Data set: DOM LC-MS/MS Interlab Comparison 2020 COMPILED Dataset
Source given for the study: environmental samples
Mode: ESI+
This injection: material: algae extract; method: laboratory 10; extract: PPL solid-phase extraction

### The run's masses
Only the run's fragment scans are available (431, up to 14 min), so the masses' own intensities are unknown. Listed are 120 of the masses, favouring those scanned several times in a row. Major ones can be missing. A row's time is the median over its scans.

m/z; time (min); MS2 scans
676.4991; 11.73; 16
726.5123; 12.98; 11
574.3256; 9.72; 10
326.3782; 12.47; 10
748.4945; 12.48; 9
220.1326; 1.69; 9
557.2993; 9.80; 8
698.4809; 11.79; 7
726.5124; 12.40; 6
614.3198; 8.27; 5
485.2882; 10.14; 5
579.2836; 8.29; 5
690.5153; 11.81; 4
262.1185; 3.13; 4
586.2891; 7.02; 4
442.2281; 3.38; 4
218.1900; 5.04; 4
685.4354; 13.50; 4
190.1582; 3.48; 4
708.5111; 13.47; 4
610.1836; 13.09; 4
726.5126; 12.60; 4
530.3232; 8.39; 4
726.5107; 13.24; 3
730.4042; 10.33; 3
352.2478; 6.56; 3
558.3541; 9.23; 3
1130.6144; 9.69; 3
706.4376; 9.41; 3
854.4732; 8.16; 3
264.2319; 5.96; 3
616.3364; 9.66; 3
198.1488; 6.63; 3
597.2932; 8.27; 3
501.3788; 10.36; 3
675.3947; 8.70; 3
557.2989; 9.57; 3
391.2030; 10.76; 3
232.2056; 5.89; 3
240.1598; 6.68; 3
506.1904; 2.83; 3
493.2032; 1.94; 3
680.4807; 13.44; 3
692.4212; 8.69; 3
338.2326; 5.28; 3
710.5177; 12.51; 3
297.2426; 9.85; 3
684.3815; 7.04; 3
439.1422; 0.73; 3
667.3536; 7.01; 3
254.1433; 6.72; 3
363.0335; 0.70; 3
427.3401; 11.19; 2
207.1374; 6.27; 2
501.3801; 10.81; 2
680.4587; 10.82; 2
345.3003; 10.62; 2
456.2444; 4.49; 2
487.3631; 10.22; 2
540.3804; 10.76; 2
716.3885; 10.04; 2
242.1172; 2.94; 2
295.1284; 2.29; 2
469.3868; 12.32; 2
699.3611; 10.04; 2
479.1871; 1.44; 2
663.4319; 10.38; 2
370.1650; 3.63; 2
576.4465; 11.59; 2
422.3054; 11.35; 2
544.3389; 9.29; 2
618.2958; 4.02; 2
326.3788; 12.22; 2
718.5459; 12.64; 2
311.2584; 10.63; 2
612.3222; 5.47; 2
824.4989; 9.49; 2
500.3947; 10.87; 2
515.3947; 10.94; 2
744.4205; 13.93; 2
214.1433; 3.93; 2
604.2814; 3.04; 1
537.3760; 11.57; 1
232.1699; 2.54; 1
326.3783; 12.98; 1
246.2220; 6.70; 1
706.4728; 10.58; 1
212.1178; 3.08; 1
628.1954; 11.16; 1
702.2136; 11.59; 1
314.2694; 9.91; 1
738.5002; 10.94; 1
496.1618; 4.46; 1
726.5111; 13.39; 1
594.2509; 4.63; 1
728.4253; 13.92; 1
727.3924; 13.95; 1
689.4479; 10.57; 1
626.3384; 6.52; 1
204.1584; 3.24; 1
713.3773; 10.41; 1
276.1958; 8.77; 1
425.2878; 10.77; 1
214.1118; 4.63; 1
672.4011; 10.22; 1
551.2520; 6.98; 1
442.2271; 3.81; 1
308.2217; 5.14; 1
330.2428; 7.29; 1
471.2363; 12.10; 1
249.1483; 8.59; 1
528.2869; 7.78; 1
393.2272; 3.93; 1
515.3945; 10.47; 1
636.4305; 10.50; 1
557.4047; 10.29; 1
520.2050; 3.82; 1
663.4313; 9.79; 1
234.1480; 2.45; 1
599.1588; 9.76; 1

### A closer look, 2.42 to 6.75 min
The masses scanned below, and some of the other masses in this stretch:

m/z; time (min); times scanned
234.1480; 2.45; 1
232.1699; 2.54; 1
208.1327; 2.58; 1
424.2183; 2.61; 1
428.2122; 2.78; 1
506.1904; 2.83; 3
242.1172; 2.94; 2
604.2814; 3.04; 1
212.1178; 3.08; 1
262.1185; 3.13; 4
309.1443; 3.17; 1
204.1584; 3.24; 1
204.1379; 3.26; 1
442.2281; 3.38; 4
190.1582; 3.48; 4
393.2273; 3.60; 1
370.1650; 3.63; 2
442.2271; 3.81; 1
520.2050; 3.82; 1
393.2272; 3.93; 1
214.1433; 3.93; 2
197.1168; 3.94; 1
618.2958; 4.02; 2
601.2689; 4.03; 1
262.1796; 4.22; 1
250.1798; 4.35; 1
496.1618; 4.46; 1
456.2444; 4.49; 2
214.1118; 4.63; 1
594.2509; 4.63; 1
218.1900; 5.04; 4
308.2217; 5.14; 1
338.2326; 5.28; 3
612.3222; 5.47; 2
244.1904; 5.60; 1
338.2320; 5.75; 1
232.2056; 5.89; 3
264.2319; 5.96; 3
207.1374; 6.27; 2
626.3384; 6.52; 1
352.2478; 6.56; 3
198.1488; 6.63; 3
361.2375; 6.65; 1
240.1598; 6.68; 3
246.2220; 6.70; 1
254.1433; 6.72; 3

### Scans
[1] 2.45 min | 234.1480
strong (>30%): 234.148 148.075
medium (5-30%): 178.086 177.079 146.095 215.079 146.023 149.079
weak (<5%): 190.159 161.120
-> Composition C14H20NO2+; not identified further.
Peak formulas, by exact mass:
  148.075: C9H10NO+ loss of C5H10O
  177.079: C10H11NO2+•
  178.086: C10H12NO2+ loss of C4H8
  190.159: C13H20N+ loss of CO2
  234.148: precursor

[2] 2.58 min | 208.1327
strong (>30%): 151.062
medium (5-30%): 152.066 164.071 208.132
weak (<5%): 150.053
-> Composition C12H18NO2+; not identified further.
Peak formulas, by exact mass:
  151.062: C8H9NO2+•
  164.071: C9H10NO2+ loss of C3H8
  208.132: precursor

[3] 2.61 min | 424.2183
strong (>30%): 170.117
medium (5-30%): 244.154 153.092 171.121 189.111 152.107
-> Likely formula C18H33NO10 ([M+H]+, ion C18H34NO10+). Class: Fatty Acyls.
Peak formulas, by exact mass:
  152.107: C9H14NO+
  170.117: C9H16NO2+
  189.111: C9H17O4+
  244.154: C12H22NO4+ loss of C6H12O6

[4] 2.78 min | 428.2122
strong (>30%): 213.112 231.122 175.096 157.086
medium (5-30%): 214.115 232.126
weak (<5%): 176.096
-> Likely formula C17H30O11 ([M+NH4]+, ion C17H34NO11+). Class: Saccharolipids.
Peak formulas, by exact mass:
  157.086: C8H13O3+
  175.096: C8H15O4+
  213.112: C11H17O4+
  231.122: C11H19O5+ loss of C6H15NO6

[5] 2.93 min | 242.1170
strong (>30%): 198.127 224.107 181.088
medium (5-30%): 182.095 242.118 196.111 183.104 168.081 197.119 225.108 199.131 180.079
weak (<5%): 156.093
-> Likely formula C15H15NO2 ([M+H]+, ion C15H16NO2+).
Peak formulas, by exact mass:
  168.081: C12H10N+ loss of C3H6O2
  183.104: C13H13N+•
  196.111: C14H14N+ loss of CH2O2
  198.127: C14H16N+ loss of CO2
  224.107: C15H14NO+ loss of H2O
  242.118: precursor

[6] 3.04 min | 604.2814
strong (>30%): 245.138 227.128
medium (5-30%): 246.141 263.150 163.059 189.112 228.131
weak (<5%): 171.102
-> Likely formula C24H42O16 ([M+NH4]+, ion C24H46NO16+).
Peak formulas, by exact mass:
  163.059: C6H11O5+
  171.102: C9H15O3+
  189.112: C9H17O4+
  227.128: C12H19O4+
  245.138: C12H21O5+
  263.150: C12H23O6+

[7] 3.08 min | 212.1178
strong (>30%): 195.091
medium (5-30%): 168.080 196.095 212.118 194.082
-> Tentative composition C13H14N3+.
Candidates for C13H13N3 [M+H]+, with the chance of each:
  2-(9H-pyrido[3,4-b]indol-1-yl)ethanamine, NCCc1nccc2c1[nH]c1ccccc12: 0.16
  2-anilinobenzenecarboximidamide, N=C(N)c1ccccc1Nc1ccccc1: 0.06
  none of these: 0.78
Peak formulas, by exact mass:
  168.080: C12H10N+ loss of CH4N2
  195.091: C13H11N2+ loss of NH3
  212.118: precursor

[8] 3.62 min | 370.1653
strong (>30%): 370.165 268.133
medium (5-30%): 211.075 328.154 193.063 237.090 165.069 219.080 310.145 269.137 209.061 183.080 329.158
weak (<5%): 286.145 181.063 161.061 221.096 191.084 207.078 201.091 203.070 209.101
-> C21H23NO5, seen as [M+H]+. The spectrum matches Diacetylmorphine (Heroin), CC(=O)OC1C=CC2C3Cc4ccc(OC(C)=O)c5c4C2(CCN3C)C1O5 (MSI level 2). Belongs to Alkaloids and derivatives > Morphinans.
Peak formulas, by exact mass:
  183.080: C13H11O+ loss of C8H13NO4
  203.070: C12H11O3+ loss of C9H13NO2
  209.061: C14H9O2+ loss of C7H15NO3
  211.075: C14H11O2+ loss of C7H13NO3
  221.096: C16H13O+ loss of C5H11NO4
  268.133: C17H18NO2+ loss of C4H6O3
  286.145: C17H20NO3+ loss of C4H4O2
  310.145: C19H20NO3+ loss of C2H4O2
  328.154: C19H22NO4+ loss of C2H2O
  370.165: precursor

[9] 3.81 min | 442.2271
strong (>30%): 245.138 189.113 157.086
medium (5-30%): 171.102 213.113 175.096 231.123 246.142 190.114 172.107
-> Likely formula C18H32O11 ([M+NH4]+, ion C18H36NO11+).
Peak formulas, by exact mass:
  157.086: C8H13O3+
  171.102: C9H15O3+
  175.096: C8H15O4+
  189.113: C9H17O4+
  213.113: C11H17O4+
  231.123: C11H19O5+
  245.138: C12H21O5+ loss of C6H15NO6

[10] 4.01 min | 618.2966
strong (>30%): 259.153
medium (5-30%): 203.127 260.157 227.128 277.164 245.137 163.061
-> Likely formula C25H44O16 ([M+NH4]+, ion C25H48NO16+). Class: Glycerolipids.
Candidates for C25H44O16 [M+NH4]+, with the chance of each:
  COC(=O)CCCCCCCC(=O)OCC(COC1OC(CO)C(O)C(O)C1O)OC1OC(CO)C(O)C(O)C1O (in silico): 0.09
  COC(=O)CCCCCCCC(=O)OCC(O)COC1OC(COC2OC(CO)C(O)C(O)C2O)C(O)C(O)C1O (in silico): 0.03
  none of these: 0.88
Peak formulas, by exact mass:
  163.061: C6H11O5+
  203.127: C10H19O4+
  227.128: C12H19O4+
  259.153: C13H23O5+
  277.164: C13H25O6+

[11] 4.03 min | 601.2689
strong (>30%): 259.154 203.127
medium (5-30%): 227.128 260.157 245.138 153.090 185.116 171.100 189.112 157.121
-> Elutes with scan 10, and together they fit one molecule, C25H44O16, as [M+NH4]+ there and [M+H]+ here. So this ion is probably C25H45O16+.
Peak formulas, by exact mass:
  189.112: C9H17O4+
  227.128: C12H19O4+
  245.138: C12H21O5+
  259.154: C13H23O5+

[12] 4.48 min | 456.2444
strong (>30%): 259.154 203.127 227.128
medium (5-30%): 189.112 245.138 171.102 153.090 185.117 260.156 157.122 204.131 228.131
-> Likely formula C19H34O11 ([M+NH4]+, ion C19H38NO11+). Class: Glycerolipids.
Peak formulas, by exact mass:
  153.090: C9H13O2+
  157.122: C9H17O2+
  171.102: C9H15O3+
  185.117: C10H17O3+
  189.112: C9H17O4+
  203.127: C10H19O4+
  227.128: C12H19O4+
  245.138: C12H21O5+
  259.154: C13H23O5+ loss of C6H15NO6

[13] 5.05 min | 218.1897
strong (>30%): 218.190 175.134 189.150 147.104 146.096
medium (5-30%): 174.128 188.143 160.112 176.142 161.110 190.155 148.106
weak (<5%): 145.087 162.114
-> Tentative composition C15H24N+. The call may need more than this one scan.
Peak formulas, by exact mass:
  146.096: C10H12N+ loss of C5H12
  147.104: C10H13N+•
  160.112: C11H14N+ loss of C4H10
  174.128: C12H16N+ loss of C3H8
  188.143: C13H18N+ loss of C2H6
  189.150: C13H19N+•
  218.190: precursor

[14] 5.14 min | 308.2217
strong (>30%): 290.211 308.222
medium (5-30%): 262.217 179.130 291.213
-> Composition C18H30NO3+; not identified further. This scan alone may not settle the call.
Candidates for C18H29NO3 [M+H]+, with the chance of each:
  O=C(O)CC1(CN2CC3(CCCCC3)CC2=O)CCCCC1: 0.13
  none of these: 0.87
Peak formulas, by exact mass:
  179.130: C11H17NO+•
  262.217: C17H28NO+ loss of CH2O2
  290.211: C18H28NO2+ loss of H2O
  308.222: precursor

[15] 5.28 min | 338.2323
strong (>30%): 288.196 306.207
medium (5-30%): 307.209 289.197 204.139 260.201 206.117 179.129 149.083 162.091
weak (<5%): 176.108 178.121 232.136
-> Likely formula C19H31NO4 ([M+H]+, ion C19H32NO4+).
Candidates for C19H31NO4 [M+H]+, with the chance of each:
  CCCCCC(O)C=Cc1ocnc1CCCCCCC(=O)OC: 0.24
  none of these: 0.76
Peak formulas, by exact mass:
  162.091: C10H12NO+ loss of C9H20O3
  176.108: C11H14NO+ loss of C8H18O3
  179.129: C8H19O4+ loss of C11H13N
  204.139: C13H18NO+ loss of C6H14O3
  206.117: C12H16NO2+ loss of C7H16O2
  260.201: C17H26NO+ loss of C2H6O3
  288.196: C18H26NO2+
  306.207: C18H28NO3+ loss of CH4O

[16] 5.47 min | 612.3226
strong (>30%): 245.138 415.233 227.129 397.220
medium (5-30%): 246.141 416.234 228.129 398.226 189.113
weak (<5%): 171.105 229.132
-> Tentative composition C27H50NO14+.
Peak formulas, by exact mass:
  227.129: C12H19O4+
  245.138: C12H21O5+
  415.233: C21H35O8+ loss of C6H15NO6

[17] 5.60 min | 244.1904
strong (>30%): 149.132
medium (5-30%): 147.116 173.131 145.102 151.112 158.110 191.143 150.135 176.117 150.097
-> Likely formula C13H22O3 ([M+NH4]+, ion C13H26NO3+).
Peak formulas, by exact mass:
  145.102: C11H13+
  147.116: C11H15+
  149.132: C11H17+
  151.112: C10H15O+
  158.110: C12H14+•
  191.143: C13H19O+ loss of 2 H2O + NH3

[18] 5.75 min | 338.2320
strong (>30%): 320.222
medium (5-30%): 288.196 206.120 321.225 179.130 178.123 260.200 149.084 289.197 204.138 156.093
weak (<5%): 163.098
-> Likely formula C19H31NO4 ([M+H]+, ion C19H32NO4+).
Candidates for C19H31NO4 [M+H]+, with the chance of each:
  CCCCCC(O)C=Cc1ocnc1CCCCCCC(=O)OC: 0.48
  COC1CCC2CC3N(C)CCC4(C(C)C(=O)CCC34O)C2C1O: 0.03
  none of these: 0.49
Peak formulas, by exact mass:
  178.123: C11H16NO+ loss of C8H16O3
  179.130: C11H17NO+•
  204.138: C13H18NO+ loss of C6H14O3
  260.200: C17H26NO+ loss of C2H6O3
  288.196: C18H26NO2+
  320.222: C19H30NO3+ loss of H2O

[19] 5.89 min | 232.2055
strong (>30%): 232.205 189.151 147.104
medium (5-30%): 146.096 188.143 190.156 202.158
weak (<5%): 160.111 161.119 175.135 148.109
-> Tentative composition C16H26N+. The call may need more than this one scan.
Peak formulas, by exact mass:
  146.096: C10H12N+ loss of C6H14
  147.104: C10H13N+•
  160.111: C11H14N+ loss of C5H12
  188.143: C13H18N+ loss of C3H8
  189.151: C13H19N+•
  232.205: precursor

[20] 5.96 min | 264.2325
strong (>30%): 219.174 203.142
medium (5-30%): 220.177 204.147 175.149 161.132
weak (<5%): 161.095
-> Composition C17H30NO+; not identified further. Class: Benzene and substituted derivatives.
Peak formulas, by exact mass:
  161.132: C12H17+ loss of C5H13NO
  175.149: C13H19+ loss of C4H11NO
  219.174: C15H23O+ loss of C2H7N

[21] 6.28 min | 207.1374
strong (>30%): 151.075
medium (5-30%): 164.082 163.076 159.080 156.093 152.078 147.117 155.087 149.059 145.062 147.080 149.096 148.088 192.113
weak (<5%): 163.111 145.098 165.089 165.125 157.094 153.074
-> Likely formula C13H18O2 ([M+H]+, ion C13H19O2+).
Peak formulas, by exact mass:
  147.080: C10H11O+ loss of C3H8O
  147.117: C11H15+ loss of C2H4O2
  149.059: C9H9O2+ loss of C4H10
  149.096: C10H13O+ loss of C3H6O
  151.075: C9H11O2+ loss of C4H8
  156.093: C12H12+•
  159.080: C11H11O+
  163.076: C10H11O2+ loss of C3H8

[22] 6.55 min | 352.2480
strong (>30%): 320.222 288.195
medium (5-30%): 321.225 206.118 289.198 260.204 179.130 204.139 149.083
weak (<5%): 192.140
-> Likely formula C20H33NO4 ([M+H]+, ion C20H34NO4+).
Candidates for C20H33NO4 [M+H]+, with the chance of each:
  CCCCCCCCCC1C(C(=O)OC)=C(C)NC(C)=C1C(=O)OC (in silico): 0.05
  C=C1CCCC2(C)CC3OC(=O)C(CN(C)CC(OC)OC)C3CC12: 0.04
  CCCCCC(=O)C=CC1CCC(=O)N1CCCCCCC(=O)OC: 0.03
  none of these: 0.88
Peak formulas, by exact mass:
  204.139: C13H18NO+ loss of C7H16O3
  206.118: C12H16NO2+ loss of C8H18O2
  288.195: C18H26NO2+
  320.222: C19H30NO3+ loss of CH4O

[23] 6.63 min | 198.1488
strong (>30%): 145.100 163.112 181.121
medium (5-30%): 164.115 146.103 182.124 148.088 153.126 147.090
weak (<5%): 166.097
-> Composition C11H20NO2+; not identified further. Another ion of the same compound would help confirm this.

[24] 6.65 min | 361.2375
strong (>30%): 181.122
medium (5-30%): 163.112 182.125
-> Composition C22H33O4+; not identified further.
Peak formulas, by exact mass:
  163.112: C11H15O+ loss of C11H18O3
  181.122: C11H17O2+ loss of C11H16O2

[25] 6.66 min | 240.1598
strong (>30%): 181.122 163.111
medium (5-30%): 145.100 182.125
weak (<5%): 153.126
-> Likely formula C13H18O3 ([M+NH4]+, ion C13H22NO3+).
Peak formulas, by exact mass:
  145.100: C11H13+
  163.111: C11H15O+ loss of C2H7NO2
  181.122: C11H17O2+ loss of C2H5NO

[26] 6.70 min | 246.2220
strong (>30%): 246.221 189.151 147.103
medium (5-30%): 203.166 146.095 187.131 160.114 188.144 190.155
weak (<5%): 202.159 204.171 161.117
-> Likely formula C17H27N ([M+H]+, ion C17H28N+).

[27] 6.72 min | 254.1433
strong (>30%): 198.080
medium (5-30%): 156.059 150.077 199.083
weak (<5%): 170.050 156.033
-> [M+H]+ of Irgarol (C11H19N5S); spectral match. CC(C)(C)Nc1nc(NC2CC2)nc(SC)n1. Compound class: Organoheterocyclic compounds / Triazines.
Peak formulas, by exact mass:
  150.077: C6H8N5+ loss of C5H12S
  156.059: C6H10N3S+ loss of C5H10N2
  170.050: C5H8N5S+ loss of C6H12
  198.080: C7H12N5S+ (piece *Nc1nc(NC2CC2)nc(SC)n1)

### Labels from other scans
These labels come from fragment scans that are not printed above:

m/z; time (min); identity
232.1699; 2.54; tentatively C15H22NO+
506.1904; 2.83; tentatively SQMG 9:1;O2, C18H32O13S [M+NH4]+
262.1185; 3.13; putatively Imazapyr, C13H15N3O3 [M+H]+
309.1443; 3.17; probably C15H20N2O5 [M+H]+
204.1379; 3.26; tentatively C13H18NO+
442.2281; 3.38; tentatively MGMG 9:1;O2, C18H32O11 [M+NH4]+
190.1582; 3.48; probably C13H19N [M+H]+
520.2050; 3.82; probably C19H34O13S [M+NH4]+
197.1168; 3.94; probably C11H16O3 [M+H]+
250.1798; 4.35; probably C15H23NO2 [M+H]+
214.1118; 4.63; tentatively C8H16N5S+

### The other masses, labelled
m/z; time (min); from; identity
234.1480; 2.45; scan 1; C14H20NO2+
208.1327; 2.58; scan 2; C12H18NO2+
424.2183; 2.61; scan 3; probably C18H33NO10 [M+H]+
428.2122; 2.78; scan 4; probably C17H30O11 [M+NH4]+
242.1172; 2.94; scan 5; probably C15H15NO2 [M+H]+
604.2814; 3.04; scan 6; probably C24H42O16 [M+NH4]+
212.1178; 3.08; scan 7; tentatively C13H14N3+
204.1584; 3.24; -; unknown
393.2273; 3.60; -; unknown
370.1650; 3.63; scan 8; putatively Diacetylmorphine (Heroin), C21H23NO5 [M+H]+
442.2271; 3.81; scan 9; probably C18H32O11 [M+NH4]+
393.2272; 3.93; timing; probably [2M+H]+ of the molecule that gives 197.1168 (C11H16O3)
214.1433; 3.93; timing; probably [M+NH4]+ of the molecule that gives 197.1168 (C11H16O3)
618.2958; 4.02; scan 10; probably C25H44O16 [M+NH4]+
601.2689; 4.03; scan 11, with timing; probably [M+H]+ of the molecule that gives 618.2958 (C25H44O16)
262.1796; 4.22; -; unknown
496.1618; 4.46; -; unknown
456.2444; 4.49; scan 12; probably C19H34O11 [M+NH4]+
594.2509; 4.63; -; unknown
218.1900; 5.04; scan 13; tentatively C15H24N+
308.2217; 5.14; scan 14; probably C18H30NO3+
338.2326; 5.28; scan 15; probably C19H31NO4 [M+H]+
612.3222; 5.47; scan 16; tentatively C27H50NO14+
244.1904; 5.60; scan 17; probably C13H22O3 [M+NH4]+
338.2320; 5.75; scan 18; probably C19H31NO4 [M+H]+
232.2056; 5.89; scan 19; tentatively C16H26N+
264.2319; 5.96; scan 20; C17H30NO+
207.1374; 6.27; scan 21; probably C13H18O2 [M+H]+
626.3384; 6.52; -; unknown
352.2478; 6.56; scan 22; probably C20H33NO4 [M+H]+
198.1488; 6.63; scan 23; probably C11H20NO2+
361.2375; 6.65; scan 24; C22H33O4+
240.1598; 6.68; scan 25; probably C13H18O3 [M+NH4]+
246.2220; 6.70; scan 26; probably C17H27N [M+H]+
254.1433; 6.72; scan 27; putatively Irgarol, C11H19N5S [M+H]+

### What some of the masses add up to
- At 3.94 min, 3 masses probably come from one molecule, C11H16O3: 197.1168 [M+H]+, 214.1433 [M+NH4]+ and 393.2272 [2M+H]+.
- At 4.02 min, 2 masses probably come from one molecule, C25H44O16: 618.2958 [M+NH4]+ and 601.2689 [M+H]+.